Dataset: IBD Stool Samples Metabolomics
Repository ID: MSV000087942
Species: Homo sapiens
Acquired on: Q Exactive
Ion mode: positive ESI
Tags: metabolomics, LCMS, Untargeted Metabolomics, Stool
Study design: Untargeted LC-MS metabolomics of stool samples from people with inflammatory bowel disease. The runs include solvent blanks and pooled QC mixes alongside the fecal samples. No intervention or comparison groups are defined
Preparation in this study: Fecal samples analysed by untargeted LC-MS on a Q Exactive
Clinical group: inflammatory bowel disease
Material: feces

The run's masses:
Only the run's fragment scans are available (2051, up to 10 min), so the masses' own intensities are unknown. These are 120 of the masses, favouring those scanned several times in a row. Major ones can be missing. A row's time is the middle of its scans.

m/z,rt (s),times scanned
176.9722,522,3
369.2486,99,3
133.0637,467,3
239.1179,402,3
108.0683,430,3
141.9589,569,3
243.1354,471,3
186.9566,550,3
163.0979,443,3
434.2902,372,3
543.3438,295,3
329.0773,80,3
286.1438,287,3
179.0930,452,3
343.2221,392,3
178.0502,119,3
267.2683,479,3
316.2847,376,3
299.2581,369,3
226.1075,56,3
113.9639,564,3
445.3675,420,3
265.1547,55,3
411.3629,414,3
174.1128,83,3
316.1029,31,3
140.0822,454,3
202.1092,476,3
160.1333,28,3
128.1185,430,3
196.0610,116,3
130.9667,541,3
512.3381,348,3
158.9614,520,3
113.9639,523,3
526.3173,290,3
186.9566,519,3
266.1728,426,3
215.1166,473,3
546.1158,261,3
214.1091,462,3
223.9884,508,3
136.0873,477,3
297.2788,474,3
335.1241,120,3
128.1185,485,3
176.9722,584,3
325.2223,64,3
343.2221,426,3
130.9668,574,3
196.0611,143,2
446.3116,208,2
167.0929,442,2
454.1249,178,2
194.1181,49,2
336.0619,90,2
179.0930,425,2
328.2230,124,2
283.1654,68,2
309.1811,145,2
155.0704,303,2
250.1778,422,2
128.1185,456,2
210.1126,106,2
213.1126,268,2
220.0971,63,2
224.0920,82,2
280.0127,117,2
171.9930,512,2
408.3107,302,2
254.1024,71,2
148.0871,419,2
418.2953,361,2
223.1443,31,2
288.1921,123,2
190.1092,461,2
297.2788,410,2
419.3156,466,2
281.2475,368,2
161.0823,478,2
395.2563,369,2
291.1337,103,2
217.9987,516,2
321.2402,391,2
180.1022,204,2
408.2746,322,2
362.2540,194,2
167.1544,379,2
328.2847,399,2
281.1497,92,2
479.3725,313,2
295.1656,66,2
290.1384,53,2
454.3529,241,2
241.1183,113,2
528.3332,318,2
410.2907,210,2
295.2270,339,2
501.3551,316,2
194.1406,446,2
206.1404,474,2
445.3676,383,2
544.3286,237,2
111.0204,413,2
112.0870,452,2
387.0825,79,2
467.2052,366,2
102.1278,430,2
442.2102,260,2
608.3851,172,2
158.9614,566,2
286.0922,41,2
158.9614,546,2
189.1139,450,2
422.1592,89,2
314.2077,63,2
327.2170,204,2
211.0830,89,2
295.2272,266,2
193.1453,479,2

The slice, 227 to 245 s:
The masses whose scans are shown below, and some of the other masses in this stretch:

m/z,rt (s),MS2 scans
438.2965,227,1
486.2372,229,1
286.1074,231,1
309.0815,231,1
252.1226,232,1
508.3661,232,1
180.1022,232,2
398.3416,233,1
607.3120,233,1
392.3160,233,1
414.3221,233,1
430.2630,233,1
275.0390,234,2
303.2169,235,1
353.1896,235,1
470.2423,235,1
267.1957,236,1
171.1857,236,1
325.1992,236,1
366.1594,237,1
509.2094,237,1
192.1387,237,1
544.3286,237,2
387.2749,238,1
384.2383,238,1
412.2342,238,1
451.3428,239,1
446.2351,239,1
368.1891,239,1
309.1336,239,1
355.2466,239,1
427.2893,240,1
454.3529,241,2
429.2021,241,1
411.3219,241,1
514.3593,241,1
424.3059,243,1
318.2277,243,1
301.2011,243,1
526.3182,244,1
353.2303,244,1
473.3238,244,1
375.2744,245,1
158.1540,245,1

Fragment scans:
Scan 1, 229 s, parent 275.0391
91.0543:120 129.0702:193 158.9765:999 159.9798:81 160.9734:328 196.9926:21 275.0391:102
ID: Best ion formula, uncertain: C16H13Cl2+. (p = 0.80).
Assigned peaks:
  m/z 91.0543 C7H7+
  m/z 129.0702 C10H9+
  m/z 158.9765 C7H5Cl2+
  m/z 275.0391 C16H13Cl2+ precursor

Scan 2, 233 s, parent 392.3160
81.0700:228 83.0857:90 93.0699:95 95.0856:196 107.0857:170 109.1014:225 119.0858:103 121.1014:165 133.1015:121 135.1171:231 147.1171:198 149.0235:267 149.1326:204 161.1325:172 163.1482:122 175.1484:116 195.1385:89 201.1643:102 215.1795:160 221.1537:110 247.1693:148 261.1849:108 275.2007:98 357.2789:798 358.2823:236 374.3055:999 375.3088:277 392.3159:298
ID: The ion is C24H42NO3+. (p = 1.00). Class: Steroids and steroid derivatives.
Assigned peaks:
  m/z 81.0700 C6H9+
  m/z 83.0857 C6H11+
  m/z 93.0699 C7H9+
  m/z 95.0856 C7H11+
  m/z 107.0857 C8H11+
  m/z 109.1014 C8H13+
  m/z 119.0858 C9H11+
  m/z 121.1014 C9H13+
  m/z 133.1015 C10H13+
  m/z 135.1171 C10H15+
  m/z 147.1171 C11H15+
  m/z 149.0235 C8H5O3+
  m/z 149.1326 C11H17+
  m/z 161.1325 C12H17+
  m/z 163.1482 C12H19+
  m/z 175.1484 C13H19+
  m/z 195.1385 C12H19O2+
  m/z 201.1643 C15H21+
  m/z 215.1795 C16H23+
  m/z 221.1537 C14H21O2+
  m/z 247.1693 C16H23O2+
  m/z 261.1849 C17H25O2+
  m/z 275.2007 C18H27O2+
  m/z 357.2789 C24H37O2+ (loss of H2O + NH3)
  m/z 374.3055 C24H40NO2+ (loss of H2O)
  m/z 392.3159 C24H42NO3+ precursor

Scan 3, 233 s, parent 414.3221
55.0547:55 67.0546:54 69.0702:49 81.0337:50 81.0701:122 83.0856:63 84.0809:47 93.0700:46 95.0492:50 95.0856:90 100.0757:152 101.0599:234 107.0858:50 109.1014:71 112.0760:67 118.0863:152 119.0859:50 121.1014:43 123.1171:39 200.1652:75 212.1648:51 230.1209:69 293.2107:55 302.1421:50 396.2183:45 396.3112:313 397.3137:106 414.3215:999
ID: Best ion formula, uncertain: C23H44NO5+. (p = 0.86).
Assigned peaks:
  m/z 55.0547 C4H7+
  m/z 67.0546 C5H7+
  m/z 69.0702 C5H9+
  m/z 81.0337 C5H5O+
  m/z 81.0701 C6H9+
  m/z 83.0856 C6H11+
  m/z 84.0809 C5H10N+
  m/z 93.0700 C7H9+
  m/z 95.0492 C6H7O+
  m/z 95.0856 C7H11+
  m/z 100.0757 C5H10NO+
  m/z 101.0599 C5H9O2+
  m/z 107.0858 C8H11+
  m/z 109.1014 C8H13+
  m/z 112.0760 C6H10NO+
  m/z 118.0863 C5H12NO2+
  m/z 119.0859 C9H11+
  m/z 121.1014 C9H13+
  m/z 123.1171 C9H15+
  m/z 200.1652 C11H22NO2+
  m/z 212.1648 C12H22NO2+
  m/z 396.3112 C23H42NO4+ (loss of H2O)
  m/z 414.3215 C23H44NO5+ precursor

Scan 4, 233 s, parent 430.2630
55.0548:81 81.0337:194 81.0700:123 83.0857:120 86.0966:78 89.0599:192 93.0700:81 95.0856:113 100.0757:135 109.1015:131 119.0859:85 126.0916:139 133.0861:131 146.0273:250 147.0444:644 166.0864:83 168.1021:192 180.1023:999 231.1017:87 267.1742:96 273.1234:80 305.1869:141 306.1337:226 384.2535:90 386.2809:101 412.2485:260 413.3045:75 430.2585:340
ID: Small ions: 133.0861 C6H13O3+, 126.0916 C7H12NO+, 119.0859 C9H11+, 109.1015 C8H13+, 100.0757 C5H10NO+, 95.0856 C7H11+, 93.0700 C7H9+, 89.0599 C4H9O2+, 86.0966 C5H12N+, 83.0857 C6H11+, 81.0700 C6H9+, 81.0337 C5H5O+, 55.0548 C4H7+. Possible markers: 89.0599 (polyethylene glycol unit). Candidate ion formulas, none certain: C22H40NO5S+, score 0.33.

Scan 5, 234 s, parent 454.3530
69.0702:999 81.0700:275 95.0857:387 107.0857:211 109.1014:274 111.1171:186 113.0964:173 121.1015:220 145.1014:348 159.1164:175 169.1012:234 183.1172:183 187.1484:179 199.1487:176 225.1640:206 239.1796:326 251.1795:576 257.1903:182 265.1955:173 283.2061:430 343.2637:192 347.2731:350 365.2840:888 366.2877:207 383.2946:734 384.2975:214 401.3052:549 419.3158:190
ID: Likely formula C26H44O5 ([M+NH4]+, ion C26H48NO5+). (p = 0.88). Class: Steroids and steroid derivatives.
Assigned peaks:
  m/z 69.0702 C5H9+
  m/z 81.0700 C6H9+
  m/z 95.0857 C7H11+
  m/z 107.0857 C8H11+
  m/z 109.1014 C8H13+
  m/z 111.1171 C8H15+
  m/z 113.0964 C7H13O+
  m/z 121.1015 C9H13+
  m/z 145.1014 C11H13+
  m/z 159.1164 C12H15+
  m/z 169.1012 C13H13+
  m/z 183.1172 C14H15+
  m/z 187.1484 C14H19+
  m/z 199.1487 C15H19+
  m/z 225.1640 C17H21+
  m/z 239.1796 C18H23+
  m/z 343.2637 C23H35O2+
  m/z 365.2840 C26H37O+
  m/z 383.2946 C26H39O2+
  m/z 401.3052 C26H41O3+ (loss of 2 H2O + NH3)
  m/z 419.3158 C26H43O4+ (loss of H2O + NH3)

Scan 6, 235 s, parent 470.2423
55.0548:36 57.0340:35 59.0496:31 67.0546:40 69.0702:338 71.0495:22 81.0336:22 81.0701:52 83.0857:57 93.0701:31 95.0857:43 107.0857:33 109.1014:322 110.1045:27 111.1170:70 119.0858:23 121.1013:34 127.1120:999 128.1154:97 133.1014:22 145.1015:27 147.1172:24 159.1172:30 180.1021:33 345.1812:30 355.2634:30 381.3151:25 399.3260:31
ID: Small ions: 127.1120 C8H15O+, 111.1170 C8H15+, 109.1014 C8H13+, 83.0857 C6H11+, 81.0701 C6H9+, 69.0702 C5H9+.

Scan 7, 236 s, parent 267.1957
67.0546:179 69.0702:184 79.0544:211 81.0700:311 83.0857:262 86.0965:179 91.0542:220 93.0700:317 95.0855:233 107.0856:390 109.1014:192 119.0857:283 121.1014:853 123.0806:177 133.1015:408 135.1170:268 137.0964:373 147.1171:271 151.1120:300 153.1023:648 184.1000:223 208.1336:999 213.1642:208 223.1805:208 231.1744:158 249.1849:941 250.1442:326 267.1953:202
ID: Mass differences fit H2O to 249.1849, 2 H2O to 231.1744, 3 H2O to 213.1642. Small ions: 151.1120 C10H15O+, 147.1171 C11H15+, 137.0964 C9H13O+, 135.1170 C10H15+, 133.1015 C10H13+, 123.0806 C8H11O+, 121.1014 C9H13+, 119.0857 C9H11+, 109.1014 C8H13+, 107.0856 C8H11+, 95.0855 C7H11+, 93.0700 C7H9+, 91.0542 C7H7+, 86.0965 C5H12N+, 83.0857 C6H11+, 81.0700 C6H9+, 79.0544 C6H7+, 69.0702 C5H9+, 67.0546 C5H7+. Possible markers: 91.0542 (benzyl or tropylium), 86.0965 (leucine or isoleucine immonium).

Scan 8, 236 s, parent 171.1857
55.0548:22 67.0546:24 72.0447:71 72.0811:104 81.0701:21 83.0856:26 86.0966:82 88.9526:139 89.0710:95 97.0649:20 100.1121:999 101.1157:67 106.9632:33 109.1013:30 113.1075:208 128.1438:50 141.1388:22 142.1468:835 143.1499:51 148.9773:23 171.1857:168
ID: Likely formula C10H22N2 ([M+H]+, ion C10H23N2+). (p = 0.88).
Assigned peaks:
  m/z 72.0811 C4H10N+ (loss of C6H13N)
  m/z 86.0966 C5H12N+ (loss of C5H11N)
  m/z 100.1121 C6H14N+ (loss of C4H9N)
  m/z 113.1075 C6H13N2+ (loss of C4H10)
  m/z 128.1438 C8H18N+ (loss of C2H5N)
  m/z 171.1857 C10H23N2+ precursor
Structure candidates for C10H22N2 [M+H]+, most likely first:
  N,N,N',N'-tetraethylethene-1,2-diamine, CCN(C=CN(CC)CC)CC (17%)
  not listed (83%)

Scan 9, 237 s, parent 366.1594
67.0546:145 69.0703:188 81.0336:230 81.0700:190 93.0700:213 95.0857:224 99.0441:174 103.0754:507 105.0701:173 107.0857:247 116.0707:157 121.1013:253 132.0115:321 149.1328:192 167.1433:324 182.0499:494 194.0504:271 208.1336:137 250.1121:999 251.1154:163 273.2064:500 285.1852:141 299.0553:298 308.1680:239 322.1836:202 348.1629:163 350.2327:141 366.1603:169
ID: Likely formula C16H23N5O3S ([M+H]+, ion C16H24N5O3S+). (p = 0.87). Class: Purine nucleosides. This scan alone may not settle the call.
Assigned peaks:
  m/z 67.0546 C5H7+
  m/z 69.0703 C5H9+
  m/z 81.0336 C5H5O+
  m/z 81.0700 C6H9+
  m/z 93.0700 C7H9+
  m/z 95.0857 C7H11+
  m/z 99.0441 C5H7O2+
  m/z 103.0754 C5H11O2+
  m/z 105.0701 C8H9+
  m/z 107.0857 C8H11+
  m/z 116.0707 C5H10NO2+
  m/z 121.1013 C9H13+
  m/z 132.0115 C4H6NO2S+
  m/z 149.1328 C11H17+
  m/z 167.1433 C11H19O+
  m/z 182.0499 C6H8N5S+
  m/z 194.0504 C7H8N5S+
  m/z 208.1336 C12H18NO2+
  m/z 250.1121 C11H16N5S+
  m/z 308.1680 C15H24N4OS+•
  m/z 366.1603 C16H24N5O3S+ precursor
Structure candidates for C16H23N5O3S [M+H]+, most likely first:
  CSc1nc(NCC=C(C)C)c2ncn(C3CC(O)C(CO)O3)c2n1 (in silico) (15%)
  not listed (85%)

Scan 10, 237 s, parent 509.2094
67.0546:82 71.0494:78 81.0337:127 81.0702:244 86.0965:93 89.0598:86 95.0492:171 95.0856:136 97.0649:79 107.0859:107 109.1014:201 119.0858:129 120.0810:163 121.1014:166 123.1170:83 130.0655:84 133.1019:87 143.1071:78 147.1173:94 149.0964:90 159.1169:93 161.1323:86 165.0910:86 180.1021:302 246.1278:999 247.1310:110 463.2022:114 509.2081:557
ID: Small ions: 161.1323 C12H17+, 159.1169 C12H15+, 149.0964 C10H13O+, 147.1173 C11H15+, 143.1071 C8H15O2+, 133.1019 C10H13+, 130.0655 C9H8N+, 123.1170 C9H15+, 121.1014 C9H13+, 120.0810 C8H10N+, 119.0858 C9H11+, 109.1014 C8H13+, 107.0859 C8H11+, 97.0649 C6H9O+, 95.0856 C7H11+, 95.0492 C6H7O+, 89.0598 C4H9O2+, 86.0965 C5H12N+, 81.0702 C6H9+, 81.0337 C5H5O+, 71.0494 C4H7O+, 67.0546 C5H7+. Possible markers: 120.0810 (phenylalanine immonium).

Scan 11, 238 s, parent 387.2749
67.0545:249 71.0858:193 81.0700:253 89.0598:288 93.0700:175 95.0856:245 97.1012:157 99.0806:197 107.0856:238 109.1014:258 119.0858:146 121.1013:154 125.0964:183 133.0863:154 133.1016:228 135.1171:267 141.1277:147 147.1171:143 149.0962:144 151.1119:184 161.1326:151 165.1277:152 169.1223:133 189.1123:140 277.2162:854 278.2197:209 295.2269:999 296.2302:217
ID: Likely formula C21H38O6 ([M+H]+, ion C21H39O6+). (p = 0.92).
Assigned peaks:
  m/z 67.0545 C5H7+
  m/z 71.0858 C5H11+
  m/z 81.0700 C6H9+
  m/z 93.0700 C7H9+
  m/z 95.0856 C7H11+
  m/z 97.1012 C7H13+
  m/z 99.0806 C6H11O+
  m/z 107.0856 C8H11+
  m/z 109.1014 C8H13+
  m/z 119.0858 C9H11+
  m/z 121.1013 C9H13+
  m/z 125.0964 C8H13O+
  m/z 133.1016 C10H13+
  m/z 135.1171 C10H15+
  m/z 141.1277 C9H17O+
  m/z 147.1171 C11H15+
  m/z 149.0962 C10H13O+
  m/z 151.1119 C10H15O+
  m/z 161.1326 C12H17+
  m/z 165.1277 C11H17O+
  m/z 169.1223 C10H17O2+
  m/z 189.1123 C9H17O4+
  m/z 277.2162 C18H29O2+
  m/z 295.2269 C18H31O3+ (loss of C3H8O3)

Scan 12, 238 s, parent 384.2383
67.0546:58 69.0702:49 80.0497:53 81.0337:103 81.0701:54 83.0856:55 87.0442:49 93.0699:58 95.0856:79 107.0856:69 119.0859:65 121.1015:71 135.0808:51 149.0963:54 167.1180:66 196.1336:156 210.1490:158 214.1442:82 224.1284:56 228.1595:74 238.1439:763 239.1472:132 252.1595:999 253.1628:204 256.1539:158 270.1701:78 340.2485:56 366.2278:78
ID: The ion is C20H34NO6+. (p = 0.97).
Assigned peaks:
  m/z 67.0546 C5H7+
  m/z 69.0702 C5H9+
  m/z 80.0497 C5H6N+
  m/z 81.0337 C5H5O+
  m/z 81.0701 C6H9+
  m/z 83.0856 C6H11+
  m/z 87.0442 C4H7O2+
  m/z 93.0699 C7H9+
  m/z 95.0856 C7H11+
  m/z 107.0856 C8H11+
  m/z 119.0859 C9H11+
  m/z 121.1015 C9H13+
  m/z 135.0808 C9H11O+
  m/z 149.0963 C10H13O+
  m/z 196.1336 C11H18NO2+
  m/z 210.1490 C12H20NO2+
  m/z 214.1442 C11H20NO3+
  m/z 224.1284 C12H18NO3+
  m/z 228.1595 C12H22NO3+
  m/z 238.1439 C13H20NO3+
  m/z 252.1595 C14H22NO3+
  m/z 256.1539 C13H22NO4+
  m/z 270.1701 C14H24NO4+
  m/z 340.2485 C19H34NO4+ (loss of CO2)
  m/z 366.2278 C20H32NO5+ (loss of H2O)

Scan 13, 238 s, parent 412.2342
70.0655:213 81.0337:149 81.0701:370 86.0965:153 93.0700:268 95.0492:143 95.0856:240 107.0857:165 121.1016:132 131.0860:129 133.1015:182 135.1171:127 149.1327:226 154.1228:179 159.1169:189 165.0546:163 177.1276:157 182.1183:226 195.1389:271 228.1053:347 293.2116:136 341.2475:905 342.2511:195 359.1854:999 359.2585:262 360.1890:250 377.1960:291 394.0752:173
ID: Small ions: 159.1169 C12H15+, 154.1228 C9H16NO+, 149.1327 C11H17+, 135.1171 C10H15+, 133.1015 C10H13+, 131.0860 C10H11+, 121.1016 C9H13+, 107.0857 C8H11+, 95.0856 C7H11+, 95.0492 C6H7O+, 93.0700 C7H9+, 86.0965 C5H12N+, 81.0701 C6H9+, 81.0337 C5H5O+, 70.0655 C4H8N+. Possible markers: 86.0965 (leucine or isoleucine immonium), 70.0655 (proline immonium).

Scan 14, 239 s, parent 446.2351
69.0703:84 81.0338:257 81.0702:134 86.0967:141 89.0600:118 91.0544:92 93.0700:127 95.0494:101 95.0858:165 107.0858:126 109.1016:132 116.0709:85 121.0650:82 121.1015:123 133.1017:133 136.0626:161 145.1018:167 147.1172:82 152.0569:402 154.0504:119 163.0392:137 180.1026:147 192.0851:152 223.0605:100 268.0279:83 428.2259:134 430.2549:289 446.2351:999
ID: Mass differences fit H2O to 428.2259. Small ions: 154.0504 C7H8NO3+, 147.1172 C11H15+, 145.1018 C11H13+, 133.1017 C10H13+, 121.1015 C9H13+, 121.0650 C8H9O+, 116.0709 C5H10NO2+, 109.1016 C8H13+, 107.0858 C8H11+, 95.0858 C7H11+, 95.0494 C6H7O+, 93.0700 C7H9+, 91.0544 C7H7+, 89.0600 C4H9O2+, 86.0967 C5H12N+, 81.0702 C6H9+, 81.0338 C5H5O+, 69.0703 C5H9+. Possible markers: 91.0544 (benzyl or tropylium), 89.0600 (polyethylene glycol unit), 86.0967 (leucine or isoleucine immonium).

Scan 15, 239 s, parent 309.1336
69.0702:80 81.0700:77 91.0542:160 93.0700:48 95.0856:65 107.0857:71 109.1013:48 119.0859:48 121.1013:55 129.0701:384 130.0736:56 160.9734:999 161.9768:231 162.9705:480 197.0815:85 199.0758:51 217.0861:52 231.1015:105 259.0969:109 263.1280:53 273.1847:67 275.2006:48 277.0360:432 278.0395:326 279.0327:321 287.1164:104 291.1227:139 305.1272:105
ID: The ion is C16H21O6+. This scan alone may not settle the call. Much of the strong signal is not assigned to this ion.

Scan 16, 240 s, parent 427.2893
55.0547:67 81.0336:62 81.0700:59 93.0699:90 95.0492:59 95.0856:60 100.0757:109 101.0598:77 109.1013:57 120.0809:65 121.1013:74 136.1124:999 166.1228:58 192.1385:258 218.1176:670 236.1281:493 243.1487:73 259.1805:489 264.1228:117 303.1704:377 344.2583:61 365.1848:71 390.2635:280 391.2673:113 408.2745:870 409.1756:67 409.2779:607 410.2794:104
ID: Small ions: 166.1228 C10H16NO+, 136.1124 C9H14N+, 121.1013 C9H13+, 120.0809 C8H10N+, 109.1013 C8H13+, 101.0598 C5H9O2+, 100.0757 C5H10NO+, 95.0856 C7H11+, 95.0492 C6H7O+, 93.0699 C7H9+, 81.0700 C6H9+, 81.0336 C5H5O+, 55.0547 C4H7+.

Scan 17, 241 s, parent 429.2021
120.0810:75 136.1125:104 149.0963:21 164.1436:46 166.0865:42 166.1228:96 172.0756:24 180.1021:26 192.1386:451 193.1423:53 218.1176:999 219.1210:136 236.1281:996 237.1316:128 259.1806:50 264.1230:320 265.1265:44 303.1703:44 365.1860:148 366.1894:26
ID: Likely formula C23H28N2O6 ([M+H]+, ion C23H29N2O6+). (p = 0.95). Class: Carboxylic acids and derivatives.
Assigned peaks:
  m/z 120.0810 C8H10N+
  m/z 136.1125 C9H14N+
  m/z 164.1436 C11H18N+
  m/z 166.0865 C9H12NO2+
  m/z 166.1228 C10H16NO+
  m/z 192.1386 C12H18NO+
  m/z 218.1176 C13H16NO2+
  m/z 236.1281 C13H18NO3+
  m/z 259.1806 C16H23N2O+
  m/z 264.1230 C14H18NO4+
  m/z 303.1703 C17H23N2O3+
  m/z 365.1860 C22H25N2O3+ (loss of CH2O2 + H2O)

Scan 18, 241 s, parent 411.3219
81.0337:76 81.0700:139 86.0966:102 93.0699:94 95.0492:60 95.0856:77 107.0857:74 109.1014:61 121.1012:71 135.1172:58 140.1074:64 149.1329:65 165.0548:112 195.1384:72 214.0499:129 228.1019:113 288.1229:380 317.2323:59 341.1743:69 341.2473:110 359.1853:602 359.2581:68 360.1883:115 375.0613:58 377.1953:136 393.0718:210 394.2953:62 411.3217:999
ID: Mass differences fit NH3 to 394.2953. Small ions: 149.1329 C11H17+, 140.1074 C8H14NO+, 135.1172 C10H15+, 121.1012 C9H13+, 109.1014 C8H13+, 107.0857 C8H11+, 95.0856 C7H11+, 95.0492 C6H7O+, 93.0699 C7H9+, 86.0966 C5H12N+, 81.0700 C6H9+, 81.0337 C5H5O+. Possible markers: 86.0966 (leucine or isoleucine immonium).

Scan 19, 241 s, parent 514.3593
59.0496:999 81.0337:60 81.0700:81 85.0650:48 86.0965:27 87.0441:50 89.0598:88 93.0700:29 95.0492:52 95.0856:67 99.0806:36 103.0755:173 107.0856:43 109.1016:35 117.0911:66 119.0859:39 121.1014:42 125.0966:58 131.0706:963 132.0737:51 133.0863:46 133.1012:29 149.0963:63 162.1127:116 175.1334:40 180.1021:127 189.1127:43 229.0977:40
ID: Likely formula C24H48O10 ([M+NH4]+, ion C24H52NO10+). (p = 0.89).
Assigned peaks:
  m/z 59.0496 C3H7O+
  m/z 81.0337 C5H5O+
  m/z 81.0700 C6H9+
  m/z 85.0650 C5H9O+
  m/z 87.0441 C4H7O2+
  m/z 89.0598 C4H9O2+
  m/z 95.0492 C6H7O+
  m/z 95.0856 C7H11+
  m/z 103.0755 C5H11O2+
  m/z 107.0856 C8H11+
  m/z 117.0911 C6H13O2+
  m/z 121.1014 C9H13+
  m/z 125.0966 C8H13O+
  m/z 131.0706 C6H11O3+
  m/z 133.0863 C6H13O3+
  m/z 149.0963 C10H13O+
  m/z 162.1127 C7H16NO3+
  m/z 180.1021 C10H14NO2+
  m/z 189.1127 C9H17O4+
Structure candidates for C24H48O10 [M+NH4]+, most likely first:
  CC(O)COC(C)COC(C)COC(C)C(=O)OC(C)COC(C)COC(C)COC(C)CO (6%)
  CC(O)COC(C)COC(C)COC(C)COC(C)COC(C)COC(C)COC(C)C(=O)O (in silico) (5%)
  CC(O)COC(C)COC(C)COC(C)COC(C)COC(C)COC(C)COCCC(=O)O (4%)
  not listed (85%)

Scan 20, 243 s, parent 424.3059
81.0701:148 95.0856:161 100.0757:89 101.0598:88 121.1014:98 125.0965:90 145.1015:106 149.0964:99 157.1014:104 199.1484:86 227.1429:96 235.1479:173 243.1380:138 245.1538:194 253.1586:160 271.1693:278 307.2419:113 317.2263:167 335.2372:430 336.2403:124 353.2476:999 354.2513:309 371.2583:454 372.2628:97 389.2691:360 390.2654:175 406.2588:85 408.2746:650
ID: The ion is C24H42NO5+. (p = 1.00). Class: Steroids and steroid derivatives.
Assigned peaks:
  m/z 81.0701 C6H9+
  m/z 95.0856 C7H11+
  m/z 101.0598 C5H9O2+
  m/z 121.1014 C9H13+
  m/z 125.0965 C8H13O+
  m/z 145.1015 C11H13+
  m/z 149.0964 C10H13O+
  m/z 157.1014 C12H13+
  m/z 199.1484 C15H19+
  m/z 227.1429 C16H19O+
  m/z 307.2419 C23H31+
  m/z 335.2372 C24H31O+
  m/z 353.2476 C24H33O2+
  m/z 371.2583 C24H35O3+ (loss of 2 H2O + NH3)
  m/z 389.2691 C24H37O4+ (loss of H2O + NH3)
  m/z 390.2654 C23H36NO4+
  m/z 408.2746 C23H38NO5+ (loss of CH4)

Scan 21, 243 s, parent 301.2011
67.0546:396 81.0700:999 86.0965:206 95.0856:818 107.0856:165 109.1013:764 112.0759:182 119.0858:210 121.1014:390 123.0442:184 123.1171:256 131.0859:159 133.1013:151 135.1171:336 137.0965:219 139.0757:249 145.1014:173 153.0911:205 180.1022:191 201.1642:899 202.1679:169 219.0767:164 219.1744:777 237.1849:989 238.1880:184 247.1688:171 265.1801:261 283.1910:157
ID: Mass differences fit H2O to 283.1910, 2 H2O to 265.1801, 3 H2O to 247.1688, CH2O2 + H2O to 237.1849. Small ions: 139.0757 C8H11O2+, 137.0965 C9H13O+, 135.1171 C10H15+, 123.1171 C9H15+, 121.1014 C9H13+, 112.0759 C6H10NO+, 109.1013 C8H13+, 107.0856 C8H11+, 95.0856 C7H11+, 86.0965 C5H12N+, 81.0700 C6H9+, 67.0546 C5H7+. Possible markers: 86.0965 (leucine or isoleucine immonium).

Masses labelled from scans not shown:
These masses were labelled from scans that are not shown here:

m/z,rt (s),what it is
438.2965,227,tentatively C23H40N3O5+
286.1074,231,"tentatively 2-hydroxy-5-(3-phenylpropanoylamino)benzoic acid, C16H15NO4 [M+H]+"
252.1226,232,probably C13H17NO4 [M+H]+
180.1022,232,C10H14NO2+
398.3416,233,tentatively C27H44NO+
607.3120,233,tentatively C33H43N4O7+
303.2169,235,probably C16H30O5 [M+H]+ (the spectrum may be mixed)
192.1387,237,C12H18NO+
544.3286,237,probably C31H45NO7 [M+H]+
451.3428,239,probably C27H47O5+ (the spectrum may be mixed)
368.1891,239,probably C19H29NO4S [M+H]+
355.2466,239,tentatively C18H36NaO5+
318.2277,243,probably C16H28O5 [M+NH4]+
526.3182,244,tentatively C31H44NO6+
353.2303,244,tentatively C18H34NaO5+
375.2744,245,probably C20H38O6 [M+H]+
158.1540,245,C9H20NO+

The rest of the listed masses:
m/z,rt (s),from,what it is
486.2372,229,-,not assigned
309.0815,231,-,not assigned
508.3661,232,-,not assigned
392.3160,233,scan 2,C24H42NO3+
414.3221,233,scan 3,tentatively C23H44NO5+
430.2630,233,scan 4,not assigned
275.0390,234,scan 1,tentatively C16H13Cl2+
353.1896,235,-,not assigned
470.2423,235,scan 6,not assigned
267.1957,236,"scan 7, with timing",probably [M+H-2H2O]+ of the molecule that gives 303.2169 (C16H30O5)
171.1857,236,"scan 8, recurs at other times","probably C10H22N2 [M+H]+ (perhaps background, or a peak's tail)"
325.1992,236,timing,probably [M+Na]+ of the molecule that gives 303.2169 (C16H30O5)
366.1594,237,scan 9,probably C16H23N5O3S [M+H]+
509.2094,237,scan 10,not assigned
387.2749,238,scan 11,probably C21H38O6 [M+H]+
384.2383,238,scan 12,C20H34NO6+
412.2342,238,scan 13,not assigned
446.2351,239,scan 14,not assigned
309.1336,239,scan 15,probably C16H21O6+ (the spectrum may be mixed)
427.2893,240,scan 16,not assigned
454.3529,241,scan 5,probably C26H44O5 [M+NH4]+
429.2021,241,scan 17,probably C23H28N2O6 [M+H]+
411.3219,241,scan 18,not assigned
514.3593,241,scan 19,probably C24H48O10 [M+NH4]+
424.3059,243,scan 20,C24H42NO5+
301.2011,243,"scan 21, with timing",probably [M+H]+ of the molecule that gives 318.2277 (C16H28O5)
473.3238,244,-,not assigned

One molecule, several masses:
- At 235 s, 3 masses probably come from one molecule, C16H30O5: 303.2169 [M+H]+, 325.1992 [M+Na]+ and 267.1957 [M+H-2H2O]+.
- At 243 s, 2 masses probably come from one molecule, C16H28O5: 318.2277 [M+NH4]+ and 301.2011 [M+H]+.